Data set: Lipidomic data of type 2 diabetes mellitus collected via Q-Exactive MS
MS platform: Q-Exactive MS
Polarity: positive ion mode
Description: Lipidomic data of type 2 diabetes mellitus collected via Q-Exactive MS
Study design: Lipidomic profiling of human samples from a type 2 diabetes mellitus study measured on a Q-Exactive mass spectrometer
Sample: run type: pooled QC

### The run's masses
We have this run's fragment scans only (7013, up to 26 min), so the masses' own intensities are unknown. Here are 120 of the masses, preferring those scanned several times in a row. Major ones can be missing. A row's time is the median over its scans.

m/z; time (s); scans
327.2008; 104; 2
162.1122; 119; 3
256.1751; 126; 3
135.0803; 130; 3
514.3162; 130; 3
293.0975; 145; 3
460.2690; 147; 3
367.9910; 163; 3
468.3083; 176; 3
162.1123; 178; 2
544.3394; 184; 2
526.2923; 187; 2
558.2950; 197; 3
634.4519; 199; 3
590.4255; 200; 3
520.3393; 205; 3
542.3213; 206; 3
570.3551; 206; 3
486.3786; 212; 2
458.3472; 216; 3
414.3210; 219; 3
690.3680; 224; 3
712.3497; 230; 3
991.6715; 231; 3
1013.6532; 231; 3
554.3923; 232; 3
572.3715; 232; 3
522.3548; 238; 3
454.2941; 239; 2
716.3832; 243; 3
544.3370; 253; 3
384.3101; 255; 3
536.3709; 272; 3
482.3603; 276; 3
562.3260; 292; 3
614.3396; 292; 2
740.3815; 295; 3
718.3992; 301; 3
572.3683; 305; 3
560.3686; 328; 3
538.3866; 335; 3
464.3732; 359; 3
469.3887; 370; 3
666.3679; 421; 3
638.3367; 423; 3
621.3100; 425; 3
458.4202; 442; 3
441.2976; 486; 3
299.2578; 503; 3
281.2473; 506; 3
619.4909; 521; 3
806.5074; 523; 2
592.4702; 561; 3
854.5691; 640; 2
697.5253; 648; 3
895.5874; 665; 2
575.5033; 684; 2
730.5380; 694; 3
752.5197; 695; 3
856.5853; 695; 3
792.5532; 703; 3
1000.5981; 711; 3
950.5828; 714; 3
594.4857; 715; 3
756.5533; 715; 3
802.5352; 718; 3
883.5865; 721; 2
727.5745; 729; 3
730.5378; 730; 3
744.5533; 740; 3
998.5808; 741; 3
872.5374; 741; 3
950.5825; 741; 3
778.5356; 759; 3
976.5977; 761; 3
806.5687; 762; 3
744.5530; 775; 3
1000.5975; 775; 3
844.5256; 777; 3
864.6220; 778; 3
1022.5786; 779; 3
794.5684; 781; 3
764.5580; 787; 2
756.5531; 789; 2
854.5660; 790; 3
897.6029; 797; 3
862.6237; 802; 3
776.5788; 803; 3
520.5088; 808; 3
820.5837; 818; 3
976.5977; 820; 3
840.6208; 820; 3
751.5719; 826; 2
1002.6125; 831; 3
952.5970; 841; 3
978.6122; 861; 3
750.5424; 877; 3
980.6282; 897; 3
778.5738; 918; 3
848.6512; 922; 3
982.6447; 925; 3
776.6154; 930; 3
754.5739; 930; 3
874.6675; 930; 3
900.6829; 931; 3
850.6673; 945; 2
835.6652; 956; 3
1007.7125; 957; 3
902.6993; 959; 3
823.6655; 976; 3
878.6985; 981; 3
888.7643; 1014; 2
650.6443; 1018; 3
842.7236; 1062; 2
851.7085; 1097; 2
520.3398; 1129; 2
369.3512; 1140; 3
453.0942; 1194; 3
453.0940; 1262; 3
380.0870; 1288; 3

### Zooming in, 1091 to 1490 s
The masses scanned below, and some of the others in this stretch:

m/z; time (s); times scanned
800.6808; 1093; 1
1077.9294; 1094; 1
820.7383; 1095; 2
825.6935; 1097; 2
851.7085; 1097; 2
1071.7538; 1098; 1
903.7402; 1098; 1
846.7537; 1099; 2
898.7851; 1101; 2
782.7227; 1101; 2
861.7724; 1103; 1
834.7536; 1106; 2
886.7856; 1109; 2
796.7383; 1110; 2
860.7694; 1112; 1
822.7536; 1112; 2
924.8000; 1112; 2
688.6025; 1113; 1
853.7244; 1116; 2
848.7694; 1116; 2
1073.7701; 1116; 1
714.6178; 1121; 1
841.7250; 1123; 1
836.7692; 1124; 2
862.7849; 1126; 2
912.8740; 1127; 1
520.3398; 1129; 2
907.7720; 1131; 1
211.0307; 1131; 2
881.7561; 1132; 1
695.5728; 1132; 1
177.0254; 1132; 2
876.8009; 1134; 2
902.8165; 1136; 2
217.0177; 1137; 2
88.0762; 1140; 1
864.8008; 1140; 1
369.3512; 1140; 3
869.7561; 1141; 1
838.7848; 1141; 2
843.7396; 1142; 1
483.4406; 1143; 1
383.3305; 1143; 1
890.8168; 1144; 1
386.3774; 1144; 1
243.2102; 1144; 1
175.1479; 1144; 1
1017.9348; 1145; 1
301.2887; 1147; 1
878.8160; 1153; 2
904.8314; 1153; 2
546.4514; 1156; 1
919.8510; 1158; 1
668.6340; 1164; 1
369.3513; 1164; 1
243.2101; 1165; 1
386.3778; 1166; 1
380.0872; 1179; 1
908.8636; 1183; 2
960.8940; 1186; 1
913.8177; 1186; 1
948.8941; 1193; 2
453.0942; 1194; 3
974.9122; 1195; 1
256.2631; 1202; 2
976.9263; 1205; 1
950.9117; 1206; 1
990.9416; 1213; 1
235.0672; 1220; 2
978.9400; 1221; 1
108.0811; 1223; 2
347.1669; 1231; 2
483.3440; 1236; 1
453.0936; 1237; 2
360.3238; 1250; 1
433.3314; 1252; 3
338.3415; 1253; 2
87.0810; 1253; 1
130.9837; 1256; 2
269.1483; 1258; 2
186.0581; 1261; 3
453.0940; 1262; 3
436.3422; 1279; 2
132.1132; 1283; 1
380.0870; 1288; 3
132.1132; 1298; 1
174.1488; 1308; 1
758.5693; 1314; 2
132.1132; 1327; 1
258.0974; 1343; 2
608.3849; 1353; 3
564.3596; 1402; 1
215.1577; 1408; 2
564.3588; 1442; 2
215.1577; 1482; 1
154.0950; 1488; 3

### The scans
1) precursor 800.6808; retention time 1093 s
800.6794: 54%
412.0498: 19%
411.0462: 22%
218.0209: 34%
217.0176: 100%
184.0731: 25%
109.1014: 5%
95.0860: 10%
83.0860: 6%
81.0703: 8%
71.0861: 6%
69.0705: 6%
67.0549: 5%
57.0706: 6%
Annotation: Fragments with one fitting formula: 95.0860 C7H11+, 83.0860 C6H11+, 81.0703 C6H9+, 71.0861 C5H11+, 69.0705 C5H9+, 67.0549 C5H7+. No formula scored well. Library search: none.

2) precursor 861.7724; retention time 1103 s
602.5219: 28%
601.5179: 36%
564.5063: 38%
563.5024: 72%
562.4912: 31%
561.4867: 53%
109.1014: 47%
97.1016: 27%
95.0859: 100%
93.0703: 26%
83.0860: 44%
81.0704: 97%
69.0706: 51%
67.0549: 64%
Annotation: Tentative composition C54H102NO6+.

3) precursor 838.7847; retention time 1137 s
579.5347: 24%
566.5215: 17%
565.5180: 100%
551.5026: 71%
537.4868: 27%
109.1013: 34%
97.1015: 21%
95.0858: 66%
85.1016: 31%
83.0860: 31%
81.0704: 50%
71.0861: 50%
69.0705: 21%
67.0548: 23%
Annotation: [M+NH4]+ of TG 49:0, C52H100O6 (rule-based lipid annotation).
Annotated peaks:
- m/z 67.0548 C5H7+
- m/z 69.0705 C5H9+
- m/z 71.0861 C5H11+
- m/z 81.0704 C6H9+
- m/z 83.0860 C6H11+
- m/z 85.1016 C6H13+
- m/z 95.0858 C7H11+
- m/z 97.1015 C7H13+
- m/z 109.1013 C8H13+
- m/z 579.5347 C37H71O4+

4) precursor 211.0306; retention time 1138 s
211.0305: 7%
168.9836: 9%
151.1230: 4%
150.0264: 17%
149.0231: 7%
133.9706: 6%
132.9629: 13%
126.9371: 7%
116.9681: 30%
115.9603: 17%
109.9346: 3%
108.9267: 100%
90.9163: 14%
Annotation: Reads as inorganic or metal-containing ion. (p = 0.80)

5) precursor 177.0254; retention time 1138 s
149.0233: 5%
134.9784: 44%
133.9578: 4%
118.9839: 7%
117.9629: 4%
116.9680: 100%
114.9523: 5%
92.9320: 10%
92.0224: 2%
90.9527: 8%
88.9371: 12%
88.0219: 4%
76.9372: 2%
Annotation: Reads as inorganic or metal-containing ion. (p = 0.80)

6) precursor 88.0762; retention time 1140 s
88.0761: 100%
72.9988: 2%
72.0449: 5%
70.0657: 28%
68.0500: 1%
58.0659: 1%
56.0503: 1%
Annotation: The ion is C4H10NO+. (p = 0.92).
Candidates, with the chance of each:
- Diethanolamine, OCCNCCO as [M+H-H2O]+ (0.28)
- 1,2-dimethylaziridin-2-ol, CN1CC1(C)O as [M+H]+ (0.05)
- 2-(1-Aziridinyl)ethanol, OCCN1CC1 as [M+H]+ (0.04)
- not listed (0.63)
Annotated peaks:
- m/z 70.0657 C4H8N+ (loss of H2O)
- m/z 72.0449 C3H6NO+ (loss of CH4)
- m/z 88.0761 C4H10NO+ (precursor)

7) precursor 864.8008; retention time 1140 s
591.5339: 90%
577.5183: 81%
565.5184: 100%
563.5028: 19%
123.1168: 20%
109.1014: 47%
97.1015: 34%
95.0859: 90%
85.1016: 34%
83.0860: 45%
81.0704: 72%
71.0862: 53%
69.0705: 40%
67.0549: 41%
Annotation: Lipid: TG 51:1 (C54H102O6, [M+NH4]+).
Annotated peaks:
- m/z 67.0549 C5H7+
- m/z 69.0705 C5H9+
- m/z 71.0862 C5H11+
- m/z 81.0704 C6H9+
- m/z 83.0860 C6H11+
- m/z 85.1016 C6H13+
- m/z 95.0859 C7H11+
- m/z 97.1015 C7H13+
- m/z 109.1014 C8H13+
- m/z 123.1168 C9H15+

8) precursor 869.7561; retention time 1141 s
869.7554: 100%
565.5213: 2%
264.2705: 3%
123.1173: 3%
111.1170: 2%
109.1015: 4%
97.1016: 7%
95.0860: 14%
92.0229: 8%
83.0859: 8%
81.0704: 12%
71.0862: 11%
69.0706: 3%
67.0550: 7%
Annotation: Comes out with scan 7, and the two masses fit one molecule, C54H102O6, as [M+NH4]+ there and [M+Na]+ here. So this ion is probably C54H102NaO6+.
Annotated peaks:
- m/z 67.0550 C5H7+
- m/z 69.0706 C5H9+
- m/z 71.0862 C5H11+
- m/z 81.0704 C6H9+
- m/z 83.0859 C6H11+
- m/z 95.0860 C7H11+
- m/z 97.1016 C7H13+
- m/z 109.1015 C8H13+
- m/z 111.1170 C8H15+
- m/z 123.1173 C9H15+
- m/z 565.5213 C36H69O4+
- m/z 869.7554 C54H102NaO6+ (precursor)

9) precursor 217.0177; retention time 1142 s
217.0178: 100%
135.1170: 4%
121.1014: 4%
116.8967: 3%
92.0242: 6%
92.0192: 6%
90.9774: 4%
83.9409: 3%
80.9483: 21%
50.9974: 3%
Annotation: Reads as inorganic or metal-containing ion. A better scan would help confirm this. (p = 0.78)

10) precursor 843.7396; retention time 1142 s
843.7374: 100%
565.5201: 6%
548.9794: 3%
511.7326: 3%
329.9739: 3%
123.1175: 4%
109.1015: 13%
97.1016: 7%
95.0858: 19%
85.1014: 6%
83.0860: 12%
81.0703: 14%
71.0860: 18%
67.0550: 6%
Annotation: Elutes with scan 3, and together they fit one molecule, C52H100O6, as [M+NH4]+ there and [M+Na]+ here. From this scan alone: Fragments with one fitting formula: 123.1175 C9H15+, 109.1015 C8H13+, 97.1016 C7H13+, 95.0858 C7H11+, 85.1014 C6H13+, 83.0860 C6H11+, 81.0703 C6H9+, 71.0860 C5H11+. No formula scored well. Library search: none.

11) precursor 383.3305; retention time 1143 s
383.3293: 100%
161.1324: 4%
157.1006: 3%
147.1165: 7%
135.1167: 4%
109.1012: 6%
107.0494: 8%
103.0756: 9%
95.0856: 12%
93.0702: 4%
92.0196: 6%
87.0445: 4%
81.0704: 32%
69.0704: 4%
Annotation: Tentative formulas, best first: C27H43O+ 0.73. Under C27H43O+: fragment formulas: 161.1324 C12H17+, 157.1006 C12H13+, 147.1165 C11H15+, 135.1167 C10H15+, 109.1012 C8H13+, 107.0494 C7H7O+, 95.0856 C7H11+, 93.0702 C7H9+, 81.0704 C6H9+, 69.0704 C5H9+. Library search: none.

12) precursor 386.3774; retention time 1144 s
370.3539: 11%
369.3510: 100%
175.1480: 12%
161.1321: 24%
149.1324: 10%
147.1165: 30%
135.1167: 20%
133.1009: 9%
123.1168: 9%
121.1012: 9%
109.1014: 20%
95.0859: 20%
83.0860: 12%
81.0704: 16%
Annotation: The ion is C27H48N+. (p = 1.00).
Annotated peaks:
- m/z 81.0704 C6H9+
- m/z 83.0860 C6H11+
- m/z 95.0859 C7H11+
- m/z 109.1014 C8H13+
- m/z 121.1012 C9H13+
- m/z 123.1168 C9H15+
- m/z 133.1009 C10H13+
- m/z 135.1167 C10H15+
- m/z 147.1165 C11H15+
- m/z 149.1324 C11H17+
- m/z 161.1321 C12H17+
- m/z 175.1480 C13H19+

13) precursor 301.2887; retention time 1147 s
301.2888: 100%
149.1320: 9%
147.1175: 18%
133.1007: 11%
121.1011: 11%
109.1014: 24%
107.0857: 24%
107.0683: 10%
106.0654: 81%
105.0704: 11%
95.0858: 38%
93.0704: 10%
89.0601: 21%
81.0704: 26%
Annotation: The ion is C22H37+. (p = 0.97).
Annotated peaks:
- m/z 81.0704 C6H9+
- m/z 93.0704 C7H9+
- m/z 95.0858 C7H11+
- m/z 105.0704 C8H9+
- m/z 107.0857 C8H11+
- m/z 109.1014 C8H13+
- m/z 121.1011 C9H13+
- m/z 133.1007 C10H13+
- m/z 147.1175 C11H15+
- m/z 149.1320 C11H17+
- m/z 301.2888 C22H37+ (precursor)

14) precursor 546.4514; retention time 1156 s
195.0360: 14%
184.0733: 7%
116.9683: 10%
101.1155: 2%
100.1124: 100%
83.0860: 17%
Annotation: Tentative formulas, best first: C34H60NO4+ 0.79. Under C34H60NO4+: fragment formulas: 100.1124 C6H14N+, 83.0860 C6H11+. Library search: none.

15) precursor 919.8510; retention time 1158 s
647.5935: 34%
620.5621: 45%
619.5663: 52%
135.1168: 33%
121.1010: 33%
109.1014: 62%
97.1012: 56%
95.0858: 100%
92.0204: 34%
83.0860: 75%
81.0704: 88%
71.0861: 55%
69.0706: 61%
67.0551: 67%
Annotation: The ion is C58H112NO6+. What was isolated is the M+1 isotope of that ion. (p = 0.95)

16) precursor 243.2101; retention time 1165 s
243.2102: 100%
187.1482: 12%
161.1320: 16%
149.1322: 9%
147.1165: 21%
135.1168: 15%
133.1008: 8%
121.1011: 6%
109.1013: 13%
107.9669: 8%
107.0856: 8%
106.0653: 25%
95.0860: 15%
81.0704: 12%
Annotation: Tentative composition C18H27+. (p = 0.56).
Candidates for C18H26 [M+H]+, with the chance of each:
- CC12CC=C3C4=C(CCCC4)CCC3C1CCC2 (0.27)
- not listed (0.73)
Annotated peaks:
- m/z 81.0704 C6H9+
- m/z 95.0860 C7H11+
- m/z 107.0856 C8H11+
- m/z 109.1013 C8H13+
- m/z 121.1011 C9H13+
- m/z 133.1008 C10H13+
- m/z 135.1168 C10H15+
- m/z 147.1165 C11H15+ (loss of C7H12)
- m/z 149.1322 C11H17+ (loss of C7H10)
- m/z 161.1320 C12H17+ (loss of C6H10)
- m/z 187.1482 C14H19+ (loss of C4H8)
- m/z 243.2102 C18H27+ (precursor)

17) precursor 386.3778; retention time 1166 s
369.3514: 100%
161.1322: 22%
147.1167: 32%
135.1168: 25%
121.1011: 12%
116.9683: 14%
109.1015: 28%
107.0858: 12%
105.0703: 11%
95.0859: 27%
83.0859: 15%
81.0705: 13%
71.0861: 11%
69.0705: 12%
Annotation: The ion is C27H48N+. (p = 0.99).
Annotated peaks:
- m/z 69.0705 C5H9+
- m/z 71.0861 C5H11+
- m/z 81.0705 C6H9+
- m/z 83.0859 C6H11+
- m/z 95.0859 C7H11+
- m/z 105.0703 C8H9+
- m/z 107.0858 C8H11+
- m/z 109.1015 C8H13+
- m/z 121.1011 C9H13+
- m/z 135.1168 C10H15+
- m/z 147.1167 C11H15+
- m/z 161.1322 C12H17+
- m/z 369.3514 C27H45+ (loss of NH3)

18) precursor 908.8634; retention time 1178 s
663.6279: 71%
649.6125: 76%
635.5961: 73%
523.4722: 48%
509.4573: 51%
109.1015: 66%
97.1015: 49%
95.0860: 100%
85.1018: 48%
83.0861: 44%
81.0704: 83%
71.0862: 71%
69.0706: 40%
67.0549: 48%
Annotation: [M+NH4]+ of TG 54:0, C57H110O6 (rule-based lipid annotation).
Annotated peaks:
- m/z 67.0549 C5H7+
- m/z 69.0706 C5H9+
- m/z 71.0862 C5H11+
- m/z 81.0704 C6H9+
- m/z 83.0861 C6H11+
- m/z 85.1018 C6H13+
- m/z 95.0860 C7H11+
- m/z 97.1015 C7H13+
- m/z 109.1015 C8H13+
- m/z 509.4573 C32H61O4+
- m/z 523.4722 C33H63O4+

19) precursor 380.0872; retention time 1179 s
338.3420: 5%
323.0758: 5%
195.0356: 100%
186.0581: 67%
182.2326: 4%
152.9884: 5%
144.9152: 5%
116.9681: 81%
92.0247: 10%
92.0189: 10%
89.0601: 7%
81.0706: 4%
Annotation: Fragments with one fitting formula: 92.0247 C4H2N3+, 89.0601 C4H9O2+. No formula scored well. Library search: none.

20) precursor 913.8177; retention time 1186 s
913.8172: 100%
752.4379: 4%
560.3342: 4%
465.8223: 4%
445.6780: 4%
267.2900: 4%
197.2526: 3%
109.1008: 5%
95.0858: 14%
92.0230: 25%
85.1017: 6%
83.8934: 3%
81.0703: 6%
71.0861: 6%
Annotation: Elutes with scan 18, and together they fit one molecule, C57H110O6, as [M+NH4]+ there and [M+Na]+ here. So this ion is probably C57H110NaO6+.
Annotated peaks:
- m/z 71.0861 C5H11+
- m/z 81.0703 C6H9+
- m/z 85.1017 C6H13+
- m/z 95.0858 C7H11+
- m/z 109.1008 C8H13+
- m/z 913.8172 C57H110NaO6+ (precursor)

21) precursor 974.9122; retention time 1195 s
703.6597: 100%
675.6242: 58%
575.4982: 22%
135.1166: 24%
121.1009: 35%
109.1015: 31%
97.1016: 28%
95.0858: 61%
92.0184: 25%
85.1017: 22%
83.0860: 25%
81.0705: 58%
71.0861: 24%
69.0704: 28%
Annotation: C62H120NO6+; most likely C62H116O6 as [M+NH4]+. No structure assigned. (p = 0.97). Class: Glycerolipids.
Annotated peaks:
- m/z 69.0704 C5H9+
- m/z 71.0861 C5H11+
- m/z 81.0705 C6H9+
- m/z 83.0860 C6H11+
- m/z 85.1017 C6H13+
- m/z 95.0858 C7H11+
- m/z 97.1016 C7H13+
- m/z 109.1015 C8H13+
- m/z 121.1009 C9H13+
- m/z 135.1166 C10H15+
- m/z 703.6597 C46H87O4+

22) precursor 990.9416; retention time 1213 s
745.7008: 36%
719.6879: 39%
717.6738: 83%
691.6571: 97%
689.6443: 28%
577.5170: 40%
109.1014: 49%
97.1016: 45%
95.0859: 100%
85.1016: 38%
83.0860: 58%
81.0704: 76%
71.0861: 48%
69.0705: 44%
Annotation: The ion is C63H124NO6+. (p = 0.98).
Annotated peaks:
- m/z 69.0705 C5H9+
- m/z 71.0861 C5H11+
- m/z 81.0704 C6H9+
- m/z 83.0860 C6H11+
- m/z 85.1016 C6H13+
- m/z 95.0859 C7H11+
- m/z 97.1016 C7H13+
- m/z 109.1014 C8H13+
- m/z 689.6443 C45H85O4+

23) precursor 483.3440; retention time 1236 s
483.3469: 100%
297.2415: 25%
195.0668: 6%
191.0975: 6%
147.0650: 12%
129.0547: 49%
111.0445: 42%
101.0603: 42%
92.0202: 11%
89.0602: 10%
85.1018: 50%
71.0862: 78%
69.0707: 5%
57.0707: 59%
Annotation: C29H48NaO4+; most likely C29H48O4 as [M+Na]+. No structure assigned. This ion alone may not settle the call. (p = 0.87).
Annotated peaks:
- m/z 57.0707 C4H9+
- m/z 69.0707 C5H9+
- m/z 71.0862 C5H11+
- m/z 85.1018 C6H13+
- m/z 101.0603 C5H9O2+
- m/z 111.0445 C6H7O2+
- m/z 129.0547 C6H9O3+
- m/z 147.0650 C6H11O4+
- m/z 297.2415 C16H34NaO3+
- m/z 483.3469 C29H48NaO4+ (precursor)

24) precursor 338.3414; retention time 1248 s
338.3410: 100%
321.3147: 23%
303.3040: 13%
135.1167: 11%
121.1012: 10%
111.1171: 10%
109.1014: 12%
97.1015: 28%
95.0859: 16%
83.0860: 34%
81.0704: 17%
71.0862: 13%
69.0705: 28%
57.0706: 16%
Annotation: C22H44NO+; most likely C22H43NO as [M+H]+. No structure assigned. (p = 0.95).
Annotated peaks:
- m/z 57.0706 C4H9+
- m/z 69.0705 C5H9+
- m/z 71.0862 C5H11+
- m/z 81.0704 C6H9+
- m/z 83.0860 C6H11+
- m/z 95.0859 C7H11+
- m/z 97.1015 C7H13+
- m/z 109.1014 C8H13+
- m/z 111.1171 C8H15+
- m/z 121.1012 C9H13+
- m/z 135.1167 C10H15+
- m/z 338.3410 C22H44NO+ (precursor)

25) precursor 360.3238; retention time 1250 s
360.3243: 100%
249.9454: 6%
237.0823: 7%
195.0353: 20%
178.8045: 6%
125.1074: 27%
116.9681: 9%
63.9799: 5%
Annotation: The ion is C22H43NNaO+. This ion alone may not settle the call.

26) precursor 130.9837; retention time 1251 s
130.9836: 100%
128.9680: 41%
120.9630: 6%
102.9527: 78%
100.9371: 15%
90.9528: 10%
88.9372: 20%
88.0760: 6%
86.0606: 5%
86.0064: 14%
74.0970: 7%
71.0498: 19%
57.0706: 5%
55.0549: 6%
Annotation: Losses from the precursor: C2H4 to 102.9527, C3H6 to 88.9372. No formula scored well. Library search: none.

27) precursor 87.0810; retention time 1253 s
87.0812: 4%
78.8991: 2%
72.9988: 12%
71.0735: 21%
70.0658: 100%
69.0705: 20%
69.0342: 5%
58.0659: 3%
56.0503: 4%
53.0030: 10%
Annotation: Losses from the precursor: H2O to 69.0705. Fragments with one fitting formula: 69.0705 C5H9+. No formula scored well. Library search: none.

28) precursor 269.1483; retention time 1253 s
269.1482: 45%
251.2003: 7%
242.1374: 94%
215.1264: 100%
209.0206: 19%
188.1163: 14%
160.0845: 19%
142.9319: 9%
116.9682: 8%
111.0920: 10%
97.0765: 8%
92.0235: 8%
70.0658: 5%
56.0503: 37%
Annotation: Losses from the precursor: HCN to 242.1374. Fragments with one fitting formula: 111.0920 C6H11N2+, 97.0765 C5H9N2+. No formula scored well. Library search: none.

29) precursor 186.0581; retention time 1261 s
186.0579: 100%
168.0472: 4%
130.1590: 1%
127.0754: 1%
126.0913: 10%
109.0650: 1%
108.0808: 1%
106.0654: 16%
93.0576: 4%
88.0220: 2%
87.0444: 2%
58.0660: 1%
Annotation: Tentative composition C8H12NO2S+. This spectrum alone may not be enough to confirm it. (p = 0.84).
Annotated peaks:
- m/z 58.0660 C3H8N+
- m/z 87.0444 C4H7O2+ (loss of C4H5NS)
- m/z 88.0220 C3H6NS+ (loss of C5H6O2)
- m/z 93.0576 C6H7N+•
- m/z 106.0654 C7H8N+ (loss of CH4O2S)
- m/z 108.0808 C7H10N+ (loss of CH2O2S)
- m/z 109.0650 C7H9O+ (loss of CH3NOS)
- m/z 126.0913 C7H12NO+ (loss of COS)
- m/z 127.0754 C7H11O2+ (loss of CHNS)
- m/z 186.0579 C8H12NO2S+ (precursor)

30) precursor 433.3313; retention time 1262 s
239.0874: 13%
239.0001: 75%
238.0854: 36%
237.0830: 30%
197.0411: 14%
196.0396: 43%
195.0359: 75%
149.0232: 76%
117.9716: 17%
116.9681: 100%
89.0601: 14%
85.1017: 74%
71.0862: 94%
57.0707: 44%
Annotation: The ion is C27H45O4+. Much of the strong signal is not assigned to this ion.

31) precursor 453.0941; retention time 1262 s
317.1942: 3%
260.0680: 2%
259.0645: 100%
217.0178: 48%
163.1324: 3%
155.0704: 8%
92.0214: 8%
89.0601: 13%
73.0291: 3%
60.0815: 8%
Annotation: Fragments with one fitting formula: 155.0704 C8H11O3+, 89.0601 C4H9O2+. No formula scored well. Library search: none.

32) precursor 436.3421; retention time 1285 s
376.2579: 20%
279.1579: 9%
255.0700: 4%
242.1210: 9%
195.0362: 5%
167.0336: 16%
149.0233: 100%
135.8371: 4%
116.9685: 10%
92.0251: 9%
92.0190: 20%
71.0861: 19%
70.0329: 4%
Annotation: C26H46NO4+; most likely C26H42O4 as [M+NH4]+. No structure assigned. (p = 0.94).
Annotated peaks:
- m/z 71.0861 C5H11+
- m/z 149.0233 C8H5O3+
- m/z 167.0336 C8H7O4+

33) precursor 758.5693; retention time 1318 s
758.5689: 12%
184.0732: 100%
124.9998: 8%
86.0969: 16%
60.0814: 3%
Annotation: Lipid PC 34:2 (C42H80NO8P, [M+H]+); chains and positions are not fixed. (p = 0.99).
Annotated peaks:
- m/z 86.0969 C5H12N+
- m/z 124.9998 C2H6O4P+
- m/z 184.0732 C5H15NO4P+
- m/z 758.5689 C42H81NO8P+ (precursor)

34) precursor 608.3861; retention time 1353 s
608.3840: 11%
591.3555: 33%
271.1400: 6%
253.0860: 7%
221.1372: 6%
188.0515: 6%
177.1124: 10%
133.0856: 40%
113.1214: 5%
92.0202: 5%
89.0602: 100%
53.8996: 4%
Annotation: [M+NH4]+ of C26H54O14; probably HO-PEG13-OH, OCCOCCOCCOCCOCCOCCOCCOCCOCCOCCOCCOCCOCCO or a near isomer. (p = 0.80).
Candidates for C26H54O14 [M+NH4]+, with the chance of each:
- HO-PEG13-OH, OCCOCCOCCOCCOCCOCCOCCOCCOCCOCCOCCOCCOCCO (0.48)
- not listed (0.52)
Annotated peaks:
- m/z 89.0602 C4H9O2+
- m/z 133.0856 C6H13O3+
- m/z 177.1124 C8H17O4+
- m/z 253.0860 C16H13O3+
- m/z 271.1400 C10H23O8+
- m/z 608.3840 C26H58NO14+ (precursor)

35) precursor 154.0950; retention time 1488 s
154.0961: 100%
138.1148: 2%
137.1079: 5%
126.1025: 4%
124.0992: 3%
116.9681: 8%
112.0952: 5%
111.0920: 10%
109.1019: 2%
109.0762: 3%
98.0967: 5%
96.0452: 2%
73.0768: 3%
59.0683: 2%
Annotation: No formula scored well. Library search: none.

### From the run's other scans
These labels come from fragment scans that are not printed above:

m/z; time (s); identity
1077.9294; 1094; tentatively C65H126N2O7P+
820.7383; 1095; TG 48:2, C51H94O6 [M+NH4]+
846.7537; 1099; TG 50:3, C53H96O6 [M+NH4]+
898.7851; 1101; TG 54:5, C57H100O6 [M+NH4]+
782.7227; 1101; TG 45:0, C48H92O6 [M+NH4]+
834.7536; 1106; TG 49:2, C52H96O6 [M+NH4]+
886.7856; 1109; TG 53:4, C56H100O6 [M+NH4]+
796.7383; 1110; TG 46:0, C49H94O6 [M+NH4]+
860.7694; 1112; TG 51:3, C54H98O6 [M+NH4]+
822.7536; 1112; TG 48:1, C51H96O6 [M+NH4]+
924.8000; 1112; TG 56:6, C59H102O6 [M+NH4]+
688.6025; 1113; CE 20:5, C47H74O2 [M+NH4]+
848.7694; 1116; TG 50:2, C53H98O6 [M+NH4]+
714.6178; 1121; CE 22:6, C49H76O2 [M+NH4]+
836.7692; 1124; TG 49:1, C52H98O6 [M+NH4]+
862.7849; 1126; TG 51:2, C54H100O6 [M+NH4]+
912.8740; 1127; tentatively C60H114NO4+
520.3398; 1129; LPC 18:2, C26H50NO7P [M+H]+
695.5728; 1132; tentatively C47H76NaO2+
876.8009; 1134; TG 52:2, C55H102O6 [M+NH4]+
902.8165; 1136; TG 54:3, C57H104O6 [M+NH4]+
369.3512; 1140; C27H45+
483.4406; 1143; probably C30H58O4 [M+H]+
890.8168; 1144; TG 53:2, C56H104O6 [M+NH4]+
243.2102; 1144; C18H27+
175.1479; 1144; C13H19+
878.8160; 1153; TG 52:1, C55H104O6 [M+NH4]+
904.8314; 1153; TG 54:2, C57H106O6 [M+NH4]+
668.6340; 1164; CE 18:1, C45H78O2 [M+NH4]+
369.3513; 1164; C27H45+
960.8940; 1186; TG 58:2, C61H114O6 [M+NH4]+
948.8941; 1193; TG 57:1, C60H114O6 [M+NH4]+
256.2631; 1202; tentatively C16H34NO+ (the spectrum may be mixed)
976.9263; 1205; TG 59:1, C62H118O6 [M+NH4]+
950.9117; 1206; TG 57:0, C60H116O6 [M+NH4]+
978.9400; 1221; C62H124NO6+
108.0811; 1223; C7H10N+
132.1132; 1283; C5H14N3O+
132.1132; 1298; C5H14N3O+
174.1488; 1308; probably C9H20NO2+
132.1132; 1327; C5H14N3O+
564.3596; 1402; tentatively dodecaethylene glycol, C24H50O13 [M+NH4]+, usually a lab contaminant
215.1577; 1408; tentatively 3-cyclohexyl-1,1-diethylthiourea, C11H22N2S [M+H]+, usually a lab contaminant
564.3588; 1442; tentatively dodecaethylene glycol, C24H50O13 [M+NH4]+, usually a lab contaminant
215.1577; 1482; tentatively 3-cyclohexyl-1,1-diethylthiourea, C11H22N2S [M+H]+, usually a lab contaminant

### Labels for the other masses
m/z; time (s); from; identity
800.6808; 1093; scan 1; not assigned
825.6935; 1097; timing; probably [M+Na]+ of the molecule that gives 820.7383 (TG 48:2)
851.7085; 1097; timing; probably [M+Na]+ of the molecule that gives 846.7537 (TG 50:3)
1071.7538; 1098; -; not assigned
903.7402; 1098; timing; probably [M+Na]+ of the molecule that gives 898.7851 (TG 54:5)
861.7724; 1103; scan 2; perhaps an isotope peak of C54H102NO6+
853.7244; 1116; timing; probably [M+Na]+ of the molecule that gives 848.7694 (TG 50:2)
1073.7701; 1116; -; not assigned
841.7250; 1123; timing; probably [M+Na]+ of the molecule that gives 836.7692 (TG 49:1)
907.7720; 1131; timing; probably [M+Na]+ of the molecule that gives 902.8165 (TG 54:3)
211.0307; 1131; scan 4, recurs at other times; probably an inorganic or metal-containing ion (perhaps background, or a peak's tail)
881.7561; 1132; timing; probably [M+Na]+ of the molecule that gives 876.8009 (TG 52:2)
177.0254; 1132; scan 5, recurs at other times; probably an inorganic or metal-containing ion (perhaps background, or a peak's tail)
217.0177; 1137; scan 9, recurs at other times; probably an inorganic or metal-containing ion (perhaps background, or a peak's tail)
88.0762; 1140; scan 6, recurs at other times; C4H10NO+ (perhaps background, or a peak's tail)
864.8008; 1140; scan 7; TG 51:1, C54H102O6 [M+NH4]+
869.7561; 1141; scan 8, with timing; probably [M+Na]+ of the molecule that gives 864.8008 (TG 51:1)
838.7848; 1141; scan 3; TG 49:0, C52H100O6 [M+NH4]+
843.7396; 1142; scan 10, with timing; probably [M+Na]+ of the molecule that gives 838.7848 (TG 49:0)
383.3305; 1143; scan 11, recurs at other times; not assigned (perhaps background, or a peak's tail)
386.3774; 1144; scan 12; C27H48N+
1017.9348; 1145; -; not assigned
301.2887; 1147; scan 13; C22H37+
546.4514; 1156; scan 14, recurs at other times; not assigned (perhaps background, or a peak's tail)
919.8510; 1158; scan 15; perhaps an isotope peak of C58H112NO6+
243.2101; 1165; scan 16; tentatively C18H27+
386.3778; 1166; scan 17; C27H48N+
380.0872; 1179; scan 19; not assigned
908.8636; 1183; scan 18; TG 54:0, C57H110O6 [M+NH4]+
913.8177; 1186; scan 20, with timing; probably [M+Na]+ of the molecule that gives 908.8636 (TG 54:0)
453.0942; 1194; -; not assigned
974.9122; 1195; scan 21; probably C62H116O6 [M+NH4]+
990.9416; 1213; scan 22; C63H124NO6+
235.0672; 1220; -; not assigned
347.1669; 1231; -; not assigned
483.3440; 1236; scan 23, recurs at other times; probably C29H48O4 [M+Na]+ (perhaps background, or a peak's tail)
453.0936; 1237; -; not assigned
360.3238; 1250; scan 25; probably C22H43NNaO+
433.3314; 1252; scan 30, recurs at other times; probably C27H45O4+ (the spectrum may be mixed) (perhaps background, or a peak's tail)
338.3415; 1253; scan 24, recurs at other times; probably C22H43NO [M+H]+ (perhaps background, or a peak's tail)
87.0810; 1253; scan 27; not assigned
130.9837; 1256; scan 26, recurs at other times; not assigned (perhaps background, or a peak's tail)
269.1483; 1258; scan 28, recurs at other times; not assigned (perhaps background, or a peak's tail)
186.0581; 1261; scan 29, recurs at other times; tentatively C8H12NO2S+ (perhaps background, or a peak's tail)
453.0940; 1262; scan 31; not assigned
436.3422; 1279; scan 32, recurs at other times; probably C26H42O4 [M+NH4]+ (perhaps background, or a peak's tail)
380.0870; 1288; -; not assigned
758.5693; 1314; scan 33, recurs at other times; PC 34:2, C42H80NO8P [M+H]+ (perhaps background, or a peak's tail)
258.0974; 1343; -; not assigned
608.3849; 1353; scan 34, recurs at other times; likely HO-PEG13-OH or an isomer, C26H54O14 [M+NH4]+, usually a lab contaminant (perhaps background, or a peak's tail)
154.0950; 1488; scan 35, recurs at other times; not assigned (perhaps background, or a peak's tail)

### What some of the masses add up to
- At 1095 s, 2 masses probably come from one molecule, TG 48:2 (C51H94O6): 820.7383 [M+NH4]+ and 825.6935 [M+Na]+.
- At 1099 s, 2 masses probably come from one molecule, TG 50:3 (C53H96O6): 846.7537 [M+NH4]+ and 851.7085 [M+Na]+.
- At 1101 s, 2 masses probably come from one molecule, TG 54:5 (C57H100O6): 898.7851 [M+NH4]+ and 903.7402 [M+Na]+.
- At 1116 s, 2 masses probably come from one molecule, TG 50:2 (C53H98O6): 848.7694 [M+NH4]+ and 853.7244 [M+Na]+.
- At 1124 s, 2 masses probably come from one molecule, TG 49:1 (C52H98O6): 836.7692 [M+NH4]+ and 841.7250 [M+Na]+.
- At 1134 s, 2 masses probably come from one molecule, TG 52:2 (C55H102O6): 876.8009 [M+NH4]+ and 881.7561 [M+Na]+.
- At 1136 s, 2 masses probably come from one molecule, TG 54:3 (C57H104O6): 902.8165 [M+NH4]+ and 907.7720 [M+Na]+.
- At 1140 s, 2 masses probably come from one molecule, TG 51:1 (C54H102O6): 864.8008 [M+NH4]+ and 869.7561 [M+Na]+.
- At 1141 s, 2 masses probably come from one molecule, TG 49:0 (C52H100O6): 838.7848 [M+NH4]+ and 843.7396 [M+Na]+.
- At 1183 s, 2 masses probably come from one molecule, TG 54:0 (C57H110O6): 908.8636 [M+NH4]+ and 913.8177 [M+Na]+.